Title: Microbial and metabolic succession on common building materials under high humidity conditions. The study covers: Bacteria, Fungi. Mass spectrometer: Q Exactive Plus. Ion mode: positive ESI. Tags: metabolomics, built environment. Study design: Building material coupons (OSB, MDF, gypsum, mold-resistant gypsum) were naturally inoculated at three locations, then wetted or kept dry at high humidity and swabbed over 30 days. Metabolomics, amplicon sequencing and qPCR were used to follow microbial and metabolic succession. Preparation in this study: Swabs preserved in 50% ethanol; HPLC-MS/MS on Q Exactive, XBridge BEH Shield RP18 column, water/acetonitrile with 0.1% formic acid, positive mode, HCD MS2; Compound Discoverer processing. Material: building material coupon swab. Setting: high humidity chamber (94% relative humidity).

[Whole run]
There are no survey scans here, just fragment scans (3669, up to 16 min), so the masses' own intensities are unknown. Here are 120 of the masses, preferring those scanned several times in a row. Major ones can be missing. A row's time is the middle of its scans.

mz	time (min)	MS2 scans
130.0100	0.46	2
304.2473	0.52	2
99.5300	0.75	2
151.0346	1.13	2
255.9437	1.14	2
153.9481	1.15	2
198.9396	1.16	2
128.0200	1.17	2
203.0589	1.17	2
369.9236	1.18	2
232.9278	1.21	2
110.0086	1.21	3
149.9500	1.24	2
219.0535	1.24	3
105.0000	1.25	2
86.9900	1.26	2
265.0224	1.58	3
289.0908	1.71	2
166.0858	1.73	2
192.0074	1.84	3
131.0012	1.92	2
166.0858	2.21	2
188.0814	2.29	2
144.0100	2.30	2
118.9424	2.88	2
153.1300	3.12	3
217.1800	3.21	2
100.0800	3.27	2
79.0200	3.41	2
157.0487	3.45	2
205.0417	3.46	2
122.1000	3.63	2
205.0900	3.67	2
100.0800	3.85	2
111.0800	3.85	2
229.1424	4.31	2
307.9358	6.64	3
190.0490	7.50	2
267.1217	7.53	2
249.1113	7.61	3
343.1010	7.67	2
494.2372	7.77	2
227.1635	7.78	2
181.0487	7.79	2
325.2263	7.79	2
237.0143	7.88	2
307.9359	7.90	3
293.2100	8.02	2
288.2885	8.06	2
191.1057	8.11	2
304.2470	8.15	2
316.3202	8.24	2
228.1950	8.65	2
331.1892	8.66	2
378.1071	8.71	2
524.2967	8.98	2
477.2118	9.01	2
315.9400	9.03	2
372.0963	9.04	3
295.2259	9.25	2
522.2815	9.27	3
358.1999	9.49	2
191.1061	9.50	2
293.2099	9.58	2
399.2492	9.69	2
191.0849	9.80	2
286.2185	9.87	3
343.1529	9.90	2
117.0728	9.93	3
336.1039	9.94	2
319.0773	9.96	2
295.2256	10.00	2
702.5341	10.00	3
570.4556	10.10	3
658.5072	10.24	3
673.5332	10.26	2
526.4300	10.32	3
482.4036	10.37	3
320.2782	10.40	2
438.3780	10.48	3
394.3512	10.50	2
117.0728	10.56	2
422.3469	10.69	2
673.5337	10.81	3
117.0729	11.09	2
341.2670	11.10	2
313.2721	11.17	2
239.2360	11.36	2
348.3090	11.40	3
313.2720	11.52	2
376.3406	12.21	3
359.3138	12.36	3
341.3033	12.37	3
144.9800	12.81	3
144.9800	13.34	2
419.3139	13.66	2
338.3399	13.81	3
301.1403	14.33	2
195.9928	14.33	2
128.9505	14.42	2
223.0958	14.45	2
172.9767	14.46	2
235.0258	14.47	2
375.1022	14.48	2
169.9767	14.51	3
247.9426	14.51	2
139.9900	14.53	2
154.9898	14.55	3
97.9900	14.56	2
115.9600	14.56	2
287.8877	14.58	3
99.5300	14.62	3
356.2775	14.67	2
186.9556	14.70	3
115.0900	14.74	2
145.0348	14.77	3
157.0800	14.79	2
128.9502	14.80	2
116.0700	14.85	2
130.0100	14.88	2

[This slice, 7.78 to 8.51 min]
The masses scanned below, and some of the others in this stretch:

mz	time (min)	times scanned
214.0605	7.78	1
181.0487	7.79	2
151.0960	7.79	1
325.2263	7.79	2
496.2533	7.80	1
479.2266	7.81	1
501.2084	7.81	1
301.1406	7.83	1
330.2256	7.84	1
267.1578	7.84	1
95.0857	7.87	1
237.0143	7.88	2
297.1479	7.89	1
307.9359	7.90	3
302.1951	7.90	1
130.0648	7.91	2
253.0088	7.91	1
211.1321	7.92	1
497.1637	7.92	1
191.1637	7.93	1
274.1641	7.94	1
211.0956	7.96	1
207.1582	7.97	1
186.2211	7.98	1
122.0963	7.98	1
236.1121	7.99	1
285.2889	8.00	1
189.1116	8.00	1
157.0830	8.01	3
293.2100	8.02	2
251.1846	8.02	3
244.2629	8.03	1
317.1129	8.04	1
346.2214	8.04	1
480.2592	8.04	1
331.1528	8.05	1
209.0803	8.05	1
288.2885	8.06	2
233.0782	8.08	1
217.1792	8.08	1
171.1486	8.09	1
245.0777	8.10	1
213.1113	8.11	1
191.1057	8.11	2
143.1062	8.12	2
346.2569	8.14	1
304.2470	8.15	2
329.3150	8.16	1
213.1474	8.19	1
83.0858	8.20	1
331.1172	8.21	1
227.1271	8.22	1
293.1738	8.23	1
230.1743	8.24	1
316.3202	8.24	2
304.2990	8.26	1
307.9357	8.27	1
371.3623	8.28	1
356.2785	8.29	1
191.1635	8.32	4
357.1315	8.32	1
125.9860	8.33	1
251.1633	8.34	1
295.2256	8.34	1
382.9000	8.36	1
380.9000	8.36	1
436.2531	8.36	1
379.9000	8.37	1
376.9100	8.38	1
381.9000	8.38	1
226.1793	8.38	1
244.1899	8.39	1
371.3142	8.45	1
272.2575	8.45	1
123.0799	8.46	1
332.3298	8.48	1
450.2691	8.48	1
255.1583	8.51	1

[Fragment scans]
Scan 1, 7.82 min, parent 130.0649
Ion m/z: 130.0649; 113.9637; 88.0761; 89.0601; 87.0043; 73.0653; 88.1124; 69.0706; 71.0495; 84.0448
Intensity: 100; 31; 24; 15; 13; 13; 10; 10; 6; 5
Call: Ion formula probably C9H8N+. The call may need more than this one scan.

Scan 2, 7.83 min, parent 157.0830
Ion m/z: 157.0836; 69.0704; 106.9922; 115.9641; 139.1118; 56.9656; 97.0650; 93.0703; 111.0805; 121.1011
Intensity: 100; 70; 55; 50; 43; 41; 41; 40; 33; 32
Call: Ion formula probably C6H14NaO3+. A better scan would help confirm this. Much of the strong signal is not assigned to this ion.

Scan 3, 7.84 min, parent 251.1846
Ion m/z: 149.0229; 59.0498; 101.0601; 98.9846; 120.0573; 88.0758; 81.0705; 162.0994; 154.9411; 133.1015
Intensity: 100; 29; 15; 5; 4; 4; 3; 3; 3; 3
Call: Ion formula probably C12H27O5+. Another ion of the same compound would help confirm this. Much of the strong signal is not assigned to this ion.

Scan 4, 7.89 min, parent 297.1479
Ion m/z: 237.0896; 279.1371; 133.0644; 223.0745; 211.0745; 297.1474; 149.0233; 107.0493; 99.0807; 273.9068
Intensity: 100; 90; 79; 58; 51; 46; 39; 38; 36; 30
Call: The ion is C19H21O3+. Likely class: Diarylheptanoids.
Assigned peaks: 99.0807 C6H11O+; 107.0493 C7H7O+; 133.0644 C9H9O+; 149.0233 C8H5O3+; 211.0745 C14H11O2+; 223.0745 C15H11O2+; 237.0896 C16H13O2+; 279.1371 C19H19O2+; 297.1474 C19H21O3+ (precursor)

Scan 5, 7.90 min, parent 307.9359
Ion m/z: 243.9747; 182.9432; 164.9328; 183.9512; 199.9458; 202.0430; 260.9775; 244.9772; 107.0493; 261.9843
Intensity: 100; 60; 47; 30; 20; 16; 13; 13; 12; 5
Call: Likely inorganic or metal-containing ion.

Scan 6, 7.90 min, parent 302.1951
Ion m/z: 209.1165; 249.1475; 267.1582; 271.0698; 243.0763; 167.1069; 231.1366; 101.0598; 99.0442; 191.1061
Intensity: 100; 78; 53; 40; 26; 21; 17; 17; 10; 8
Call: Ion C15H28NO5+, likely [M+NH4]+ of C15H24O5; structure open.
Assigned peaks: 99.0442 C5H7O2+; 101.0598 C5H9O2+; 167.1069 C10H15O2+; 191.1061 C12H15O2+; 209.1165 C12H17O3+; 231.1366 C15H19O2+; 249.1475 C15H21O3+; 267.1582 C15H23O4+

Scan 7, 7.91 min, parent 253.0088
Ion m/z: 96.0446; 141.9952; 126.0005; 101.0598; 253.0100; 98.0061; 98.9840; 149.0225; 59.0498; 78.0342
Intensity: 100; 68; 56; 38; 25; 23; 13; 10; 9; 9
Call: [M+H]+ of C10H8N2O2S2; probably Dipyrithione, [O-][n+]1ccccc1SSc1cccc[n+]1[O-] or a near isomer. Likely class: Pyridines and derivatives.
Assigned peaks: 78.0342 C5H4N+; 96.0446 C5H6NO+; 98.0061 C4H4NS+; 126.0005 C5H4NOS+; 141.9952 C5H4NO2S+; 253.0100 C10H9N2O2S2+ (precursor)
Chance of each structure for C10H8N2O2S2 [M+H]+: Dipyrithione, [O-][n+]1ccccc1SSc1cccc[n+]1[O-], p=44%; none of these, p=56%

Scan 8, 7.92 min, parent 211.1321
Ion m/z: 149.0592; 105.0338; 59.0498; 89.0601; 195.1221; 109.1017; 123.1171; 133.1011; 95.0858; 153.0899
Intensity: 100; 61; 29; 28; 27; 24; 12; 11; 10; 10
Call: The ion is C12H19O3+.
Assigned peaks: 59.0498 C3H7O+; 95.0858 C7H11+; 105.0338 C7H5O+; 109.1017 C8H13+; 123.1171 C9H15+; 133.1011 C10H13+; 149.0592 C9H9O2+; 153.0899 C9H13O2+

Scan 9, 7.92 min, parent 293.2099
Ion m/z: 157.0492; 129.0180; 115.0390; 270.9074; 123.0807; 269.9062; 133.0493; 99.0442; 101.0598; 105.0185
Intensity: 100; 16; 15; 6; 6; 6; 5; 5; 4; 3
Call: The ion is C18H29O3+. May be an in-source fragment. Much of the strong signal is not assigned to this ion.

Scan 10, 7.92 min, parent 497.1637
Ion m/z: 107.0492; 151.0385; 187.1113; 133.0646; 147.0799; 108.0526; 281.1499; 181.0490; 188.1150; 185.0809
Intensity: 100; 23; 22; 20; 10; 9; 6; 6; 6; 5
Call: Ion C23H29O12+, likely [M+H]+ of C23H28O12; structure open. Likely class: Tannins.
Assigned peaks: 107.0492 C7H7O+; 133.0646 C9H9O+; 147.0799 C10H11O+; 151.0385 C8H7O3+; 181.0490 C9H9O4+; 185.0809 C9H13O4+; 187.1113 C13H15O+
Chance of each structure for C23H28O12 [M+H]+: COc1cc(C(=O)OCC2OC(Oc3cc(OC)c(OC)c(OC)c3)C(O)C(O)C2O)ccc1O, p=13%; none of these, p=87%

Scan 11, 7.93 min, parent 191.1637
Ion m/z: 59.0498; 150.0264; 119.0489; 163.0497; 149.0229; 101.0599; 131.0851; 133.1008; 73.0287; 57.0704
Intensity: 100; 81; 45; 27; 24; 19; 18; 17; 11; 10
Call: Ion formula probably C10H23O3+. Much of the strong signal is not assigned to this ion.

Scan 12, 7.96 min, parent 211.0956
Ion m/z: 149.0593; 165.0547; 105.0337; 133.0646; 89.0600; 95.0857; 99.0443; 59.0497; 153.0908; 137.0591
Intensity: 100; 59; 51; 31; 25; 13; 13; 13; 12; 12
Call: The ion is C11H15O4+.
Assigned peaks: 59.0497 C3H7O+; 89.0600 C4H9O2+; 95.0857 C7H11+; 99.0443 C5H7O2+; 105.0337 C7H5O+; 133.0646 C9H9O+; 137.0591 C8H9O2+; 149.0593 C9H9O2+; 153.0908 C9H13O2+; 165.0547 C9H9O3+

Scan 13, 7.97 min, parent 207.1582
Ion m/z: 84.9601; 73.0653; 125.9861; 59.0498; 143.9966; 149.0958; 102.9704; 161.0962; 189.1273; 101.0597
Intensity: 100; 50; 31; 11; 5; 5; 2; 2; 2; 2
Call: Ion C10H23O4+, likely [M+H]+ of C10H22O4; structure open. Much of the strong signal is not assigned to this ion.

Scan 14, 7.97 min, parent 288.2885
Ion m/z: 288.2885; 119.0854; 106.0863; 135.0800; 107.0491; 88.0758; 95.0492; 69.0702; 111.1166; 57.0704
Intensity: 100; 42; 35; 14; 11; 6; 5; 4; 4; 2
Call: The ion is C17H38NO2+.

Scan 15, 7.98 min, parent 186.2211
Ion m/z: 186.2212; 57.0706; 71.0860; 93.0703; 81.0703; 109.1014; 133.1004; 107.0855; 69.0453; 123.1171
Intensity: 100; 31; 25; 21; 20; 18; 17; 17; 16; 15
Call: The ion is C12H28N+.

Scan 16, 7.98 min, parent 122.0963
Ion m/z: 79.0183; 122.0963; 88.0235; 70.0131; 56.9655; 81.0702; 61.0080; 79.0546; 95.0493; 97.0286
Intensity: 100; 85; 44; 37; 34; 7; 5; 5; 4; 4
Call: The ion is C8H12N+. A better scan would help confirm this. Much of the strong signal is not assigned to this ion.

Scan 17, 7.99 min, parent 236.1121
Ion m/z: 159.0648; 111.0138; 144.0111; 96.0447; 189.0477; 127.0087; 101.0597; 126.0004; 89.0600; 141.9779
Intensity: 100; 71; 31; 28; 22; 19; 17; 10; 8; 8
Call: The ion is C9H18NO6+.

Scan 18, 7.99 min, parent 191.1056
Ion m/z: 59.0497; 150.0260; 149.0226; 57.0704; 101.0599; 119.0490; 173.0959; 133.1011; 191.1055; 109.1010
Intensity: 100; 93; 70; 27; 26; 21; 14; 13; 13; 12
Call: The ion is C12H15O2+.
Assigned peaks: 57.0704 C4H9+; 59.0497 C3H7O+; 101.0599 C5H9O2+; 109.1010 C8H13+; 119.0490 C8H7O+; 133.1011 C10H13+; 173.0959 C12H13O+; 191.1055 C12H15O2+ (precursor)

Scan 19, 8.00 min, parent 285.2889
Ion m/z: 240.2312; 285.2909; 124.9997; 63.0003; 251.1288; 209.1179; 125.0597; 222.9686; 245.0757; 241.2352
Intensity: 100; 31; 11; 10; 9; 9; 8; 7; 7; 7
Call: Ion formula probably C17H37N2O+.
Assigned peaks: 240.2312 C15H30NO+; 285.2909 C17H37N2O+ (precursor)
Chance of each structure for C17H36N2O [M+H]+: N-[3-(Dimethylamino)propyl]dodecanamide, CCCCCCCCCCCC(=O)NCCCN(C)C, p=36%; N-[2-(dimethylamino)ethyl]tridecanamide, CCCCCCCCCCCCC(=O)NCCN(C)C, p=8%; none of these, p=56%

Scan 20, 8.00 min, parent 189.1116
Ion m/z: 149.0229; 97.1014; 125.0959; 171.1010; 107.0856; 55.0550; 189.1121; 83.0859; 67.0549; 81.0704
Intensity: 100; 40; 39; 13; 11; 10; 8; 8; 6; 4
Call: Tentatively Azelaic acid, O=C(O)CCCCCCCC(=O)O (C9H16O4, [M+H]+). Likely class: Fatty Acyls.
Assigned peaks: 55.0550 C4H7+; 67.0549 C5H7+; 81.0704 C6H9+; 83.0859 C6H11+; 97.1014 C7H13+; 107.0856 C8H11+; 125.0959 C8H13O+; 171.1010 C9H15O3+; 189.1121 C9H17O4+ (precursor)
Chance of each structure for C9H16O4 [M+H]+: Azelaic acid, O=C(O)CCCCCCCC(=O)O, p=64%; none of these, p=36%

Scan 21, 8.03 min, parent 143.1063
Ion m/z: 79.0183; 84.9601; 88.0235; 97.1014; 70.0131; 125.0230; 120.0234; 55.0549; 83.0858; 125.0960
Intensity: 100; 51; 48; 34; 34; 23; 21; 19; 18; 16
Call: Ion C8H15O2+, likely [M+H]+ of C8H14O2; structure open. Much of the strong signal is not assigned to this ion.

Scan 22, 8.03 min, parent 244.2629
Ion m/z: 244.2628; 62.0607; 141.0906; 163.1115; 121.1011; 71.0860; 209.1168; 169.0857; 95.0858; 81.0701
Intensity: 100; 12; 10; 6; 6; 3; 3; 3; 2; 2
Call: Ion C15H34NO+, likely [M+H]+ of C15H33NO; structure open.

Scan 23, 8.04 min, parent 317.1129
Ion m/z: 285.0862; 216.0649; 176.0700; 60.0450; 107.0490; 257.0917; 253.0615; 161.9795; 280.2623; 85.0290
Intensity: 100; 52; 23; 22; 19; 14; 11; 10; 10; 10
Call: Ion formula probably C16H17N2O5+. The call may need more than this one scan.
Assigned peaks: 60.0450 C2H6NO+; 85.0290 C4H5O2+; 107.0490 C7H7O+; 176.0700 C10H10NO2+; 216.0649 C12H10NO3+; 253.0615 C14H9N2O3+; 257.0917 C14H13N2O3+; 285.0862 C15H13N2O4+
Chance of each structure for C16H16N2O5 [M+H]+: O=C(O)CCC(NC(=O)C=Cc1c[nH]c2ccccc12)C(=O)O (in silico), p=8%; O=C(O)CCC(NC(=O)C=Cc1cc2ccccc2[nH]1)C(=O)O (in silico), p=3%; none of these, p=89%

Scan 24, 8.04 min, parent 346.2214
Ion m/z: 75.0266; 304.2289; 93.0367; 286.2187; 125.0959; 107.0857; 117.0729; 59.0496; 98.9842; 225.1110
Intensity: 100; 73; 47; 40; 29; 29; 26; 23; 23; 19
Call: Ion formula probably C17H32NO6+. A better scan would help confirm this. Much of the strong signal is not assigned to this ion.

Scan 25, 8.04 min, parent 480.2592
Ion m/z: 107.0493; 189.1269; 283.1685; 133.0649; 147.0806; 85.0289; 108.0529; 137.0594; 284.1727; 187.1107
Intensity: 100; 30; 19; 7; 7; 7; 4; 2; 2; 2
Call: 2-[1,7-bis(4-hydroxyphenyl)heptan-3-yloxy]-6-(hydroxymethyl)oxane-3,4,5-triol, C25H34O8, [M+NH4]+, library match (level 2). SMILES OCC1OC(OC(CCCCc2ccc(O)cc2)CCc2ccc(O)cc2)C(O)C(O)C1O Isomers are not excluded. Belongs to Phenylpropanoids and polyketides / Diarylheptanoids.
Assigned peaks: 85.0289 C4H5O2+; 107.0493 C7H7O+; 133.0649 C9H9O+; 147.0806 C10H11O+; 187.1107 C13H15O+; 189.1269 C13H17O+; 283.1685 C19H23O2+

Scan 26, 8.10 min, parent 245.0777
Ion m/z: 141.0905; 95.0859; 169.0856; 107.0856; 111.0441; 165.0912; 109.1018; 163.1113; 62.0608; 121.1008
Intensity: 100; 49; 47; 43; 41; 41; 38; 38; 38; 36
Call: The ion is C12H14NaO4+.
Assigned peaks: 95.0859 C7H11+; 107.0856 C8H11+; 109.1018 C8H13+; 111.0441 C6H7O2+; 121.1008 C9H13+; 141.0905 C8H13O2+; 165.0912 C10H13O2+; 169.0856 C9H13O3+
Chance of each structure for C12H14O4 [M+Na]+: dimecrotic acid, COc1ccc(C(C)=CC(=O)O)c(OC)c1, p=10%; none of these, p=90%

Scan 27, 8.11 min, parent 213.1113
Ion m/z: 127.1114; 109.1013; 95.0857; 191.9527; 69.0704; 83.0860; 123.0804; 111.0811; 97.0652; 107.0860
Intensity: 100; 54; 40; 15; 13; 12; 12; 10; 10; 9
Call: The ion is C11H17O4+.
Assigned peaks: 69.0704 C5H9+; 83.0860 C6H11+; 95.0857 C7H11+; 97.0652 C6H9O+; 107.0860 C8H11+; 109.1013 C8H13+; 111.0811 C7H11O+; 123.0804 C8H11O+; 127.1114 C8H15O+

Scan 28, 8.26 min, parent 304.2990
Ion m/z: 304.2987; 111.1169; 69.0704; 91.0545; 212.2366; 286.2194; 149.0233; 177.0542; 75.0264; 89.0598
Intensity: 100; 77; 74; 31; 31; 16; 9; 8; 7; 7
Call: [M]+ of C21H38N: Benzododecinium, CCCCCCCCCCCC[N+](C)(C)Cc1ccccc1, or an isomer much like it. Likely class: Benzene and substituted derivatives.
Assigned peaks: 69.0704 C5H9+; 91.0545 C7H7+; 111.1169 C8H15+; 212.2366 C14H30N+; 304.2987 C21H38N+ (precursor)

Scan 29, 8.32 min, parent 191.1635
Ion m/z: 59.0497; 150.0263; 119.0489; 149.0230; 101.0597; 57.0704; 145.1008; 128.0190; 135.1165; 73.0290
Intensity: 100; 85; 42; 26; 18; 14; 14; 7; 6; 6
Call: Ion formula probably C10H23O3+. Much of the strong signal is not assigned to this ion.

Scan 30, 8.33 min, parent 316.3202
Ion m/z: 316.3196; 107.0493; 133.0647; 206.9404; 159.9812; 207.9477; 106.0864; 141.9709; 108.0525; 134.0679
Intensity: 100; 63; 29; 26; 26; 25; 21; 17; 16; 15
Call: The ion is C19H42NO2+.

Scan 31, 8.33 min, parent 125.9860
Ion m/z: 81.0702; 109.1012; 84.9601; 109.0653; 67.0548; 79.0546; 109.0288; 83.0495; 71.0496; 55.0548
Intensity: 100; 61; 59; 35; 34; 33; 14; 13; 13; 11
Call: Not annotated.

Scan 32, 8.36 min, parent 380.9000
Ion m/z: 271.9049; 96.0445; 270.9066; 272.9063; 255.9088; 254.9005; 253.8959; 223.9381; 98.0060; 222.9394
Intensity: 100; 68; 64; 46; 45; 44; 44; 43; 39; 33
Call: Likely inorganic or metal-containing ion.

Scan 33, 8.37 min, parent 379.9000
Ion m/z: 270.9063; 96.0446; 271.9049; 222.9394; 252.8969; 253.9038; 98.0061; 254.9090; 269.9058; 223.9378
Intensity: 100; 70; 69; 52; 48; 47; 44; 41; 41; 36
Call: Likely inorganic or metal-containing ion.

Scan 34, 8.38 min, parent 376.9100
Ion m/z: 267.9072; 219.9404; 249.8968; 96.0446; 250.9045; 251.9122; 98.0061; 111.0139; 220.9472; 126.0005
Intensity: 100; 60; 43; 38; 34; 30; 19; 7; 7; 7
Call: Likely inorganic or metal-containing ion.

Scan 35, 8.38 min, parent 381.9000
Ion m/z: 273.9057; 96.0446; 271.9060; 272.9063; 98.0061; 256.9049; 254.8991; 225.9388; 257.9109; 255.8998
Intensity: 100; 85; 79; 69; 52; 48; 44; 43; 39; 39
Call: Likely inorganic or metal-containing ion.

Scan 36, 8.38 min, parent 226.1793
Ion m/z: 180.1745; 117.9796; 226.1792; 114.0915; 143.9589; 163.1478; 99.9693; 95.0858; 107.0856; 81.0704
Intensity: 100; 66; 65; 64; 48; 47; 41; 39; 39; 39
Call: The ion is C13H24NO2+.
Assigned peaks: 81.0704 C6H9+; 95.0858 C7H11+; 107.0856 C8H11+; 114.0915 C6H12NO+; 163.1478 C12H19+; 180.1745 C12H22N+; 226.1792 C13H24NO2+ (precursor)

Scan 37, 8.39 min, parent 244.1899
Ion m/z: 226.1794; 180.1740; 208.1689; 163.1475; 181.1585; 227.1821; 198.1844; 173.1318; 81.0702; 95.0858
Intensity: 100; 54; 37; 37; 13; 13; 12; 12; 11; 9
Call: Ion C13H26NO3+, likely [M+H]+ of C13H25NO3; structure open. Likely class: Fatty Acyls.
Assigned peaks: 81.0702 C6H9+; 95.0858 C7H11+; 163.1475 C12H19+; 173.1318 C13H17+; 180.1740 C12H22N+; 181.1585 C12H21O+; 198.1844 C12H24NO+; 208.1689 C13H22NO+; 226.1794 C13H24NO2+
Chance of each structure for C13H25NO3 [M+H]+: 13-amino-13-oxotridecanoic acid, NC(=O)CCCCCCCCCCCC(=O)O (in silico), p=21%; none of these, p=79%

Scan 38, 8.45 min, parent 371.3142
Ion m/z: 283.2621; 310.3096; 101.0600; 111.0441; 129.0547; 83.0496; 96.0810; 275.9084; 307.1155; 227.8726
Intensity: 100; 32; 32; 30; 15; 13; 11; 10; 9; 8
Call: Ion C22H43O4+, likely [M+H]+ of C22H42O4; structure open. Likely class: Fatty Acyls.
Assigned peaks: 83.0496 C5H7O+; 101.0600 C5H9O2+; 111.0441 C6H7O2+; 129.0547 C6H9O3+; 283.2621 C18H35O2+
Chance of each structure for C22H42O4 [M+H]+: Dioctyl adipate, CCCCCCCCOC(=O)CCCCC(=O)OCCCCCCCC, p=22%; Di(2-ethylhexyl) adipate, CCCCC(CC)COC(=O)CCCCC(=O)OCC(CC)CCCC, p=9%; 6-hexadecoxy-6-oxohexanoic acid, CCCCCCCCCCCCCCCCOC(=O)CCCCC(=O)O, p=4%; none of these, p=65%

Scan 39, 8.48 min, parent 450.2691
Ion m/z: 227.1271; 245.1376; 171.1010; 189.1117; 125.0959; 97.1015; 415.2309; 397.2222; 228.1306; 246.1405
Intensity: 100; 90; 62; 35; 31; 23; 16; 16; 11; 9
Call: Ion formula probably C21H40NO9+.
Assigned peaks: 97.1015 C7H13+; 125.0959 C8H13O+; 171.1010 C9H15O3+; 189.1117 C9H17O4+; 227.1271 C12H19O4+; 245.1376 C12H21O5+; 397.2222 C21H33O7+; 415.2309 C21H35O8+

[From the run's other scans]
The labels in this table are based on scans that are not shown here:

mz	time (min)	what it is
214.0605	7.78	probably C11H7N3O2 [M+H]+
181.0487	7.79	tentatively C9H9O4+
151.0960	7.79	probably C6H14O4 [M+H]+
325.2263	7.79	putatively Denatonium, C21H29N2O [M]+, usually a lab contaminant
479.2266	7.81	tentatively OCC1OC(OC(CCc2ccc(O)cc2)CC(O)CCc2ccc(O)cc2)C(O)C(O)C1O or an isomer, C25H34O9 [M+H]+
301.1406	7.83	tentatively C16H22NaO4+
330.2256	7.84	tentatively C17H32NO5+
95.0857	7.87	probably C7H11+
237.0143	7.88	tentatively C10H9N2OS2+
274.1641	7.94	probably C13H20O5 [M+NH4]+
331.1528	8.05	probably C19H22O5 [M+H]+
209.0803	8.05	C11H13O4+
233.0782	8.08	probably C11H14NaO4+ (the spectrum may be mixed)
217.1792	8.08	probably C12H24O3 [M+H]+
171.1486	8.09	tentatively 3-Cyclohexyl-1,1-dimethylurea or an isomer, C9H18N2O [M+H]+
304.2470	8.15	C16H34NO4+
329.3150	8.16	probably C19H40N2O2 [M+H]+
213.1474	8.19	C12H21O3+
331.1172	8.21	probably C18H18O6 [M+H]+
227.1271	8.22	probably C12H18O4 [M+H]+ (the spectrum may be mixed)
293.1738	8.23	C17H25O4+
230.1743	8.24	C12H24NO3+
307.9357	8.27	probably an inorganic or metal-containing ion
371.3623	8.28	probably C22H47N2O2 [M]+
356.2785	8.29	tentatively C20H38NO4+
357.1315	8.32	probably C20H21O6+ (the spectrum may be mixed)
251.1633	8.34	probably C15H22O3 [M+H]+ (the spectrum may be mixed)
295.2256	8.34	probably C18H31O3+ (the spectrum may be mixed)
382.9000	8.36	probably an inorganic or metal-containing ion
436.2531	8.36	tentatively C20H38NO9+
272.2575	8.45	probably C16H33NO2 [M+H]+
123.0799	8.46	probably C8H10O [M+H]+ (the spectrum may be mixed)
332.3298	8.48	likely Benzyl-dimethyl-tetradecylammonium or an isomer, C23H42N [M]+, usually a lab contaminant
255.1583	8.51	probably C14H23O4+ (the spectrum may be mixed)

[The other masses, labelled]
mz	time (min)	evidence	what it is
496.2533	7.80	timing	probably [M+NH4]+ of the molecule that gives 479.2266 (C25H34O9)
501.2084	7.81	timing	probably [M+Na]+ of the molecule that gives 479.2266 (C25H34O9)
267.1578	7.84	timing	probably [M+H-H2O]+ of the molecule that gives 302.1951 (C15H24O5)
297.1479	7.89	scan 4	C19H21O3+
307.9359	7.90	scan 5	probably an inorganic or metal-containing ion
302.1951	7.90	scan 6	probably C15H24O5 [M+NH4]+
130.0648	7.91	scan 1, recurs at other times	tentatively C9H8N+ (perhaps background, or a peak's tail)
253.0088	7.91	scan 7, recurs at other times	likely Dipyrithione or an isomer, C10H8N2O2S2 [M+H]+, usually a lab contaminant (perhaps background, or a peak's tail)
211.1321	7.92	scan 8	C12H19O3+
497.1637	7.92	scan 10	probably C23H28O12 [M+H]+
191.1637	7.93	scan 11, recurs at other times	tentatively C10H23O3+ (the spectrum may be mixed) (perhaps background, or a peak's tail)
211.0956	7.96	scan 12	C11H15O4+
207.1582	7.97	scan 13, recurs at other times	probably C10H22O4 [M+H]+ (the spectrum may be mixed) (perhaps background, or a peak's tail)
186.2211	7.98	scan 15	probably C12H28N+
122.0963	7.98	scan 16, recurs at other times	probably C8H12N+ (the spectrum may be mixed) (perhaps background, or a peak's tail)
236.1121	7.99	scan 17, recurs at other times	probably C9H18NO6+ (perhaps background, or a peak's tail)
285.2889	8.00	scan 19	tentatively C17H37N2O+
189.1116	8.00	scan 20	tentatively Azelaic acid, C9H16O4 [M+H]+
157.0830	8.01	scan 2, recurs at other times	tentatively C6H14NaO3+ (the spectrum may be mixed) (perhaps background, or a peak's tail)
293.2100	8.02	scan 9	probably C18H29O3+ (the spectrum may be mixed)
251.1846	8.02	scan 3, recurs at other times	tentatively C12H27O5+ (the spectrum may be mixed) (perhaps background, or a peak's tail)
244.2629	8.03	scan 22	probably C15H33NO [M+H]+
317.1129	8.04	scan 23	tentatively C16H17N2O5+
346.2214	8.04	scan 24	tentatively C17H32NO6+ (the spectrum may be mixed)
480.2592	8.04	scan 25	putatively 2-[1,7-bis(4-hydroxyphenyl)heptan-3-yloxy]-6-(hydroxymethyl)oxane-3,4,5-triol or an isomer, C25H34O8 [M+NH4]+
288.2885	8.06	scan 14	probably C17H38NO2+
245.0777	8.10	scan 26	C12H14NaO4+
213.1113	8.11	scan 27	C11H17O4+
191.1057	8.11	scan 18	C12H15O2+
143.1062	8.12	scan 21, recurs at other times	probably C8H14O2 [M+H]+ (the spectrum may be mixed) (perhaps background, or a peak's tail)
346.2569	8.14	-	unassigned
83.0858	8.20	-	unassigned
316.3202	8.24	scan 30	probably C19H42NO2+
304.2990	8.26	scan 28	Benzododecinium or an isomer, C21H38N [M]+, usually a lab contaminant
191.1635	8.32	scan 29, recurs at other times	tentatively C10H23O3+ (the spectrum may be mixed) (perhaps background, or a peak's tail)
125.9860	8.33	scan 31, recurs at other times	unassigned (perhaps background, or a peak's tail)
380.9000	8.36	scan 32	probably an inorganic or metal-containing ion
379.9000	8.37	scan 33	probably an inorganic or metal-containing ion
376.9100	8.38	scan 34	probably an inorganic or metal-containing ion
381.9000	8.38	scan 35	probably an inorganic or metal-containing ion
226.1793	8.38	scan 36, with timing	probably [M+H-H2O]+ of the molecule that gives 244.1899 (C13H25NO3)
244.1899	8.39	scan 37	probably C13H25NO3 [M+H]+
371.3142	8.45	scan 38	probably C22H42O4 [M+H]+
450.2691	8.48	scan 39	tentatively C21H40NO9+

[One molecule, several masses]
- At 7.81 min, 3 masses probably come from one molecule, tentatively OCC1OC(OC(CCc2ccc(O)cc2)CC(O)CCc2ccc(O)cc2)C(O)C(O)C1O or an isomer (C25H34O9): 479.2266 [M+H]+, 501.2084 [M+Na]+ and 496.2533 [M+NH4]+.
- At 7.90 min, 2 masses probably come from one molecule, C15H24O5: 302.1951 [M+NH4]+ and 267.1578 [M+H-H2O]+.
- At 8.39 min, 2 masses probably come from one molecule, C13H25NO3: 244.1899 [M+H]+ and 226.1793 [M+H-H2O]+.